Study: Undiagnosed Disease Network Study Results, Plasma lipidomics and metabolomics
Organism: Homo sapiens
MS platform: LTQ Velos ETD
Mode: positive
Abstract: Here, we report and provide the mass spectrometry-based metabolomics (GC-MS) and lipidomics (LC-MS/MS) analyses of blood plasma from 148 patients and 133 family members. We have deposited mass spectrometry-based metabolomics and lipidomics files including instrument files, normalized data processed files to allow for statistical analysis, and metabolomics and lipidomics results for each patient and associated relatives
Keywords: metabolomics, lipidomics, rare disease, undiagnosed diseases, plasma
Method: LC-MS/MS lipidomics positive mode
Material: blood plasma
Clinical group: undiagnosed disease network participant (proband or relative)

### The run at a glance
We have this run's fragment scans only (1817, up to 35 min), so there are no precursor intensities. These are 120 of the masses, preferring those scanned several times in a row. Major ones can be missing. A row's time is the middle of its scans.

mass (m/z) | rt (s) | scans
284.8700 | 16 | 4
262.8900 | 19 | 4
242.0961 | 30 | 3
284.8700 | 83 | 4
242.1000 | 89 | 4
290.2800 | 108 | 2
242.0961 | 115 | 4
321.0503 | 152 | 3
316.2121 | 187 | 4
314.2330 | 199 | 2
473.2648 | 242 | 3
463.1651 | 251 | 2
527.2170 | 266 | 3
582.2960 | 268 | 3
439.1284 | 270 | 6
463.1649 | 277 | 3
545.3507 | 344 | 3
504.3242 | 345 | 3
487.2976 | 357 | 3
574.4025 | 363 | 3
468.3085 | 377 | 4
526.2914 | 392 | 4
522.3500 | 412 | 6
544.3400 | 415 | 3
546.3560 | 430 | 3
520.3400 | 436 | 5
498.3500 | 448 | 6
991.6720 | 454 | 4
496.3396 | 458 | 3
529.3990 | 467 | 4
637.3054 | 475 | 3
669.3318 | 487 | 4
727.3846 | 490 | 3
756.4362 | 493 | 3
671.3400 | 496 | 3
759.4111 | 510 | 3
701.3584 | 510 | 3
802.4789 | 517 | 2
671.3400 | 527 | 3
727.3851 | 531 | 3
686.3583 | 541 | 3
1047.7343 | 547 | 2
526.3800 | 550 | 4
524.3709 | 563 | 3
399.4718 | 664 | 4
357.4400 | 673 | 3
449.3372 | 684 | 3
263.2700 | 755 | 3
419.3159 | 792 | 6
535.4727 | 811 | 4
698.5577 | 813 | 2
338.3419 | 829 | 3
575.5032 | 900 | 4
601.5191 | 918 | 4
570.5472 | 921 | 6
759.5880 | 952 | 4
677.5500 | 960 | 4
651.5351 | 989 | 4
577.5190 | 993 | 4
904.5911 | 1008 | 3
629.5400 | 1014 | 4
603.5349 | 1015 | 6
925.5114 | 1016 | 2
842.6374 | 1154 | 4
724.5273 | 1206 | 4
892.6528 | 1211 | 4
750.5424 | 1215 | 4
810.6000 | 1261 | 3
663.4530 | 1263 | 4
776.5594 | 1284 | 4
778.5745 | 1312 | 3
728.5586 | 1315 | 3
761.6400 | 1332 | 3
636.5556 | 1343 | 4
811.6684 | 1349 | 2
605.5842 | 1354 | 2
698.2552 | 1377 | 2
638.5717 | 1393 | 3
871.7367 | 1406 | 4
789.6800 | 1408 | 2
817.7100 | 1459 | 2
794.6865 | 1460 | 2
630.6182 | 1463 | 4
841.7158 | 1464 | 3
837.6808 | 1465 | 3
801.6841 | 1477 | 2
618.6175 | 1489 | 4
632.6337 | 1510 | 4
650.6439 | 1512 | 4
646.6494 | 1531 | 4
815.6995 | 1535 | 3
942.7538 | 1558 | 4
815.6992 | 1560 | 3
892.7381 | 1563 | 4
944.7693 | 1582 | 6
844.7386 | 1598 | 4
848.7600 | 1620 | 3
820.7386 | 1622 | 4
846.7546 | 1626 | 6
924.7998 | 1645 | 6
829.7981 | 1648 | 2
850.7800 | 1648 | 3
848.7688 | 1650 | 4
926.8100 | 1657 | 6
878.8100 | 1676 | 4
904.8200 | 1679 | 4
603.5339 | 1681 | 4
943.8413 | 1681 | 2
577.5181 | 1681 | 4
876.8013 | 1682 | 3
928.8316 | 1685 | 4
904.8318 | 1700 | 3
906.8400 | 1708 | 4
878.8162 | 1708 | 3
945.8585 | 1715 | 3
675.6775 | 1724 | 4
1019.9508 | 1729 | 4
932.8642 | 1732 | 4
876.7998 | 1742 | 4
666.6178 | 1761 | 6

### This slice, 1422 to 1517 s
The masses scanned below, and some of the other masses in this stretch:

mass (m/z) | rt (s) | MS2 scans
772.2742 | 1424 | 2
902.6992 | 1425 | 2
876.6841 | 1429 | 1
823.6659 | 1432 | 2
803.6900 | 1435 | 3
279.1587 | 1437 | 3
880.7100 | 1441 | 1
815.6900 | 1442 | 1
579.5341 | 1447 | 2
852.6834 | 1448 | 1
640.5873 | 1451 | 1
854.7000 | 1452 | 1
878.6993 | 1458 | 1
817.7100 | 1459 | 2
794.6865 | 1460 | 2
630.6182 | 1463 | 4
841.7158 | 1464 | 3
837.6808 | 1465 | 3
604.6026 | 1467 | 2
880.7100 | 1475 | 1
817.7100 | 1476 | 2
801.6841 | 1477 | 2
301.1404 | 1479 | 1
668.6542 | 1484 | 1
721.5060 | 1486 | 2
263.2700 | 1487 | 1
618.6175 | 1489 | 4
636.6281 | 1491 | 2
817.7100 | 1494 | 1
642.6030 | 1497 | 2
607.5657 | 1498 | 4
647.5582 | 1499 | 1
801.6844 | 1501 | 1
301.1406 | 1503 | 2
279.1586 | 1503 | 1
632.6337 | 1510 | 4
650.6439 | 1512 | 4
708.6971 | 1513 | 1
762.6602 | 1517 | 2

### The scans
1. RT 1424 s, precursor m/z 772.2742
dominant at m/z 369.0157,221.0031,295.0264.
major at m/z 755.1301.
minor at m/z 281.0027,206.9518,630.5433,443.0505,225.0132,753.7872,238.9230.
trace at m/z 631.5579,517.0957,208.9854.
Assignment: Likely siloxane background ion. A better scan would help confirm this. Estimated probability 0.93.

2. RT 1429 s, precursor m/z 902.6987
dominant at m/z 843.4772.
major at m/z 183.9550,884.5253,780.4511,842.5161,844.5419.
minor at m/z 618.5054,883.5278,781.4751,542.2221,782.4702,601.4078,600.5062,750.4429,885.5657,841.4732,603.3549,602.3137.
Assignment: Ion formula probably C54H97NO7P+. A better scan would help confirm this.

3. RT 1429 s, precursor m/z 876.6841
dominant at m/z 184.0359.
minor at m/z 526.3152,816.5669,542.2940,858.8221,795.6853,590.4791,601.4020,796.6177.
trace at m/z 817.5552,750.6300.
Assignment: Ion formula probably C52H95NO7P+. A better scan would help confirm this.

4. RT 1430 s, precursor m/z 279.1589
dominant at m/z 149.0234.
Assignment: Likely formula C16H22O4 ([M+H]+, ion C16H23O4+). Estimated probability 0.80. Likely class: Benzene and substituted derivatives.
Structure candidates for C16H22O4 [M+H]+, most likely first: Dibutyl phthalate, CCCCOC(=O)c1ccccc1C(=O)OCCCC: 0.27; Diisobutyl phthalate, CC(C)COC(=O)c1ccccc1C(=O)OCC(C)C: 0.07; Octyl hydrogen phthalate, CCCCCCCCOC(=O)c1ccccc1C(=O)O: 0.06; other: 0.60
Peaks: 149.0234: C8H5O3+

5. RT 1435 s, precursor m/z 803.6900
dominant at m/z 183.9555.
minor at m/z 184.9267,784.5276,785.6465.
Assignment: Ion formula probably C46H94N2O6P+. What was isolated is the M+2 isotope of that ion.

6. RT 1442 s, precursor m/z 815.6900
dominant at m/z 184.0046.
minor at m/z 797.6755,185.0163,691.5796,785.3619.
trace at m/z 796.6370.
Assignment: Ion formula probably C47H94N2O6P+. What was isolated is the M+2 isotope of that ion.

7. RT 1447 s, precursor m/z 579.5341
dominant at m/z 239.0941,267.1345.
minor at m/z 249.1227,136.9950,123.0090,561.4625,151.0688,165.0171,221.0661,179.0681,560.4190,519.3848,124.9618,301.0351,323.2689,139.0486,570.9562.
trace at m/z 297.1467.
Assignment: The ion is C37H71O4+. A better scan would help confirm this.

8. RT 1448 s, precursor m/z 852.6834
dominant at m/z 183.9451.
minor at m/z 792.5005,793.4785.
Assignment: Ion formula probably C50H95NO7P+. A better scan would help confirm this. Some main peaks are unassigned, so the spectrum may be mixed.

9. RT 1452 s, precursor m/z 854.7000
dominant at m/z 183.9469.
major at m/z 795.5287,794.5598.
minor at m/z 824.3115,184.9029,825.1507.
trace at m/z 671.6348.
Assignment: Ion formula probably C50H97NO7P+. A better scan would help confirm this. Some main peaks are unassigned, so the spectrum may be mixed.

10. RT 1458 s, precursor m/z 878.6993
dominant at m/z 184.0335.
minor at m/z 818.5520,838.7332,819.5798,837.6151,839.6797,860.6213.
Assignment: Ion formula probably C52H97NO7P+. A better scan would help confirm this. Some main peaks are unassigned, so the spectrum may be mixed.

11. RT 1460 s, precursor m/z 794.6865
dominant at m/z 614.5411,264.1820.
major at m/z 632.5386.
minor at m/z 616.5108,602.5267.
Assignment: The ion is C48H92NO7+. A better scan would help confirm this.

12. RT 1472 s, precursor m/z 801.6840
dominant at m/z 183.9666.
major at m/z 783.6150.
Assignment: Ion formula probably C46H94N2O6P+. A better scan would help confirm this.

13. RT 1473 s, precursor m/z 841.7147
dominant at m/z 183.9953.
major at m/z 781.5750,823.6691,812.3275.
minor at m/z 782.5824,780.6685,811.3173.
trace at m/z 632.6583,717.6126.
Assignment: Ion formula probably C49H98N2O6P+. A better scan would help confirm this.

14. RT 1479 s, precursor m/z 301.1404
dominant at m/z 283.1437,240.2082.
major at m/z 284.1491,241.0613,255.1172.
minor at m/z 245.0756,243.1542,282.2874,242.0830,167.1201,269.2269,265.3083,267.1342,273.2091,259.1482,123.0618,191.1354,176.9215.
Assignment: Ion formula probably C16H22NaO4+. A better scan would help confirm this. Some main peaks are unassigned, so the spectrum may be mixed.

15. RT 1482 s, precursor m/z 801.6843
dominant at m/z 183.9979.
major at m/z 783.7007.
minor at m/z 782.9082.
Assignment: Ion formula probably C46H94N2O6P+. A better scan would help confirm this. Some main peaks are unassigned, so the spectrum may be mixed.

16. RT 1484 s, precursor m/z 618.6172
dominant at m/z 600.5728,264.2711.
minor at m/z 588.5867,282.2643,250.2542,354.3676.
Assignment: The ion is C41H80NO2+. A better scan would help confirm this.

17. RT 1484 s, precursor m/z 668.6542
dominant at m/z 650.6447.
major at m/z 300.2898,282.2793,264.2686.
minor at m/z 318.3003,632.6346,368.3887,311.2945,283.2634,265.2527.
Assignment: Likely the lipid Cer 42:0;O3 (C42H85NO4, [M+H]+). Estimated probability 0.72.
Peaks: 650.6447: C42H84NO3+ (loss of H2O); 632.6346: C42H82NO2+ (loss of 2 H2O); 368.3887: C24H50NO+; 318.3003: C18H40NO3+; 311.2945: C20H39O2+; 300.2898: C18H38NO2+; 283.2634: C18H35O2+; 282.2793: C18H36NO+; 265.2527: C18H33O+; 264.2686: C18H34N+

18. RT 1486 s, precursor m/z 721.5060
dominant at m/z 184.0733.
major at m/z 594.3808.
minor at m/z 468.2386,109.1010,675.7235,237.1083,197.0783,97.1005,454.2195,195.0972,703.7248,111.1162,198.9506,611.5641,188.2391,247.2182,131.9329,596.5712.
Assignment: By mass alone: 111.1162 C8H15+, 109.1010 C8H13+. Formula: undetermined. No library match.

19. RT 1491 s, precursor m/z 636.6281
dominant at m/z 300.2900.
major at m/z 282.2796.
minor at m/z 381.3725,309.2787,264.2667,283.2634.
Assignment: A weak lead: Cer 41:1;O2, C41H81NO3, [M+H]+. Estimated probability 0.68.
Peaks: 381.3725: C25H49O2+; 309.2787: C20H37O2+; 300.2900: C18H38NO2+; 283.2634: C18H35O2+; 282.2796: C18H36NO+

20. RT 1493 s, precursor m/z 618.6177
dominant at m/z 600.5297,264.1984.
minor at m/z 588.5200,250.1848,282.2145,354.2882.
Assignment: The ion is C41H80NO2+. A better scan would help confirm this. Some main peaks are unassigned, so the spectrum may be mixed.

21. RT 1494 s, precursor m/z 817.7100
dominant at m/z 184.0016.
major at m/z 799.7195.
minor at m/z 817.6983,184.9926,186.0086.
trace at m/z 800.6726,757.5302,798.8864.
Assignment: A weak lead: SM 42:1;O2, C47H95N2O6P, [M+H]+. What was isolated is the M+2 isotope of that ion. Estimated probability 0.52.

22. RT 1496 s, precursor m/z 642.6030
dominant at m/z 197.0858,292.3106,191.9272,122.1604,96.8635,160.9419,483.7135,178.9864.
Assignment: Ion formula probably C39H80NO5+.

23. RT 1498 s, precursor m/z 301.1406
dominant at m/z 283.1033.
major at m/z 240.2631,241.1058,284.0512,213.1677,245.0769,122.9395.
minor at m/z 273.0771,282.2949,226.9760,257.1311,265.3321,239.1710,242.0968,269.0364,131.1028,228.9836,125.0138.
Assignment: Ion formula probably C16H22NaO4+. A better scan would help confirm this. Some main peaks are unassigned, so the spectrum may be mixed.

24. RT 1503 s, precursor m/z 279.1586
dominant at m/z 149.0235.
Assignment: Tentatively Dibutyl phthalate, CCCCOC(=O)c1ccccc1C(=O)OCCCC or a related isomer (C16H22O4, [M+H]+). Estimated probability 0.52. Likely class: Benzene and substituted derivatives.
Peaks: 149.0235: C8H5O3+

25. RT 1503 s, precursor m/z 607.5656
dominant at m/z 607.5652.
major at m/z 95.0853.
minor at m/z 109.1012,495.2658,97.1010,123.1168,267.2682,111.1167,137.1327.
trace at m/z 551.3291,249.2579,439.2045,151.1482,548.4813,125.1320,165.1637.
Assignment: Likely formula C39H76O5 ([M+H-H2O]+, ion C39H75O4+). Estimated probability 0.76.
Peaks: 607.5652: C39H75O4+ precursor; 267.2682: C18H35O+; 249.2579: C18H33+; 165.1637: C12H21+; 151.1482: C11H19+; 137.1327: C10H17+; 125.1320: C9H17+; 123.1168: C9H15+; 111.1167: C8H15+; 109.1012: C8H13+; 97.1010: C7H13+; 95.0853: C7H11+

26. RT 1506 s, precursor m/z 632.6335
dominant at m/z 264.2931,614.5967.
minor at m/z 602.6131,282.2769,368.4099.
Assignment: Likely inorganic or metal-containing ion. Estimated probability 0.80.

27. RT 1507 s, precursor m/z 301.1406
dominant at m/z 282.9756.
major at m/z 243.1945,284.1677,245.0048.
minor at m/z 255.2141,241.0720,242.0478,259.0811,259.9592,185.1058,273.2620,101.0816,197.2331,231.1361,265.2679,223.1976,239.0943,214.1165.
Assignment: Ion formula probably C16H22NaO4+. A better scan would help confirm this. Some main peaks are unassigned, so the spectrum may be mixed.

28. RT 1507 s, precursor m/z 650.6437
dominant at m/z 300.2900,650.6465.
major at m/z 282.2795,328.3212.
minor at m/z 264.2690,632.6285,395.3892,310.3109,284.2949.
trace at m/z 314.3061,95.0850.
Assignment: Likely formula C42H85NO4 ([M+H-H2O]+, ion C42H84NO3+). Estimated probability 0.78. Likely class: Sphingolipids.
Peaks: 650.6465: C42H84NO3+ precursor; 395.3892: C26H51O2+; 328.3212: C20H42NO2+; 314.3061: C19H40NO2+; 310.3109: C20H40NO+; 300.2900: C18H38NO2+; 284.2949: C18H38NO+; 282.2795: C18H36NO+; 264.2690: C18H34N+; 95.0850: C7H11+

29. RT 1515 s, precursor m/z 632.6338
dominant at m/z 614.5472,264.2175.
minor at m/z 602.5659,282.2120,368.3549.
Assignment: Comes out with scan 28, and the two masses fit one molecule, C42H85NO4, as [M+H-H2O]+ there and [M+H-2H2O]+ here. That would make the ion C42H82NO2+.

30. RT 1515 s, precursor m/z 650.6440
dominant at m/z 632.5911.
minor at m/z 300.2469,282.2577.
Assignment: Ion formula probably C42H84NO3+. Some main peaks are unassigned, so the spectrum may be mixed.

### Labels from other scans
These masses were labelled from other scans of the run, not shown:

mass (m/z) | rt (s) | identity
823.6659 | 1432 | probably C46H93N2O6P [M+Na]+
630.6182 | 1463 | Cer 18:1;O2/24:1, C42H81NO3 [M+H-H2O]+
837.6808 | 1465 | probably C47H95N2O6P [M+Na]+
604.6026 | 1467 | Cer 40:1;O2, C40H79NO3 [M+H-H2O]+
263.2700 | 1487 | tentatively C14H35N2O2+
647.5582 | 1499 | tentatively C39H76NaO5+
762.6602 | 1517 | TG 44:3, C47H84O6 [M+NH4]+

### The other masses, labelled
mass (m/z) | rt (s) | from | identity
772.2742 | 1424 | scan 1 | probably a siloxane background ion
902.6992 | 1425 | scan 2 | tentatively C54H97NO7P+
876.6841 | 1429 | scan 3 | tentatively C52H95NO7P+
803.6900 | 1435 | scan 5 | perhaps an isotope peak of C46H94N2O6P+
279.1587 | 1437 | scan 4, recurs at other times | probably C16H22O4 [M+H]+ (perhaps background, or a peak's tail)
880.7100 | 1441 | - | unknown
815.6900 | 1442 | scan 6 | perhaps an isotope peak of C47H94N2O6P+
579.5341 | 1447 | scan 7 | probably C37H71O4+
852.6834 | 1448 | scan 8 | tentatively C50H95NO7P+ (the spectrum may be mixed)
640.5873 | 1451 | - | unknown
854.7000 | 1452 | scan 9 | tentatively C50H97NO7P+ (the spectrum may be mixed)
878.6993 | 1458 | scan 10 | tentatively C52H97NO7P+ (the spectrum may be mixed)
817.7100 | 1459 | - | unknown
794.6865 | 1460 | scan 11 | probably C48H92NO7+
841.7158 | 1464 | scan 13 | tentatively C49H98N2O6P+
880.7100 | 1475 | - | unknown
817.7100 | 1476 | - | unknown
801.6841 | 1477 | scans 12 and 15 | tentatively C46H94N2O6P+
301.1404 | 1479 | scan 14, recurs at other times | tentatively C16H22NaO4+ (the spectrum may be mixed) (perhaps background, or a peak's tail)
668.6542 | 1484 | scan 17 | likely Cer 42:0;O3, C42H85NO4 [M+H]+
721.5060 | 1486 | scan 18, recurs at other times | unknown (perhaps background, or a peak's tail)
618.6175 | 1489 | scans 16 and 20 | probably C41H80NO2+
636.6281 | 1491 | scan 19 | tentatively Cer 41:1;O2, C41H81NO3 [M+H]+
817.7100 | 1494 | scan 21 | perhaps an isotope peak of C47H96N2O6P+
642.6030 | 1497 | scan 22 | tentatively C39H80NO5+
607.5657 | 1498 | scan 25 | probably C39H76O5 [M+H-H2O]+
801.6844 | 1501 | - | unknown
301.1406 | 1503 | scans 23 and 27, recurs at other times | tentatively C16H22NaO4+ (the spectrum may be mixed) (perhaps background, or a peak's tail)
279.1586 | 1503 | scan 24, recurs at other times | tentatively Dibutyl phthalate or an isomer, C16H22O4 [M+H]+, usually a lab contaminant (perhaps background, or a peak's tail)
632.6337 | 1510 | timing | probably [M+H-2H2O]+ of the molecule that gives 650.6439 (C42H85NO4)
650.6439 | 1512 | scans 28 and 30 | probably C42H85NO4 [M+H-H2O]+
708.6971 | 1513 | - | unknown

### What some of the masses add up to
- At 1512 s, 2 masses probably come from one molecule, C42H85NO4: 650.6439 [M+H-H2O]+ and 632.6337 [M+H-2H2O]+.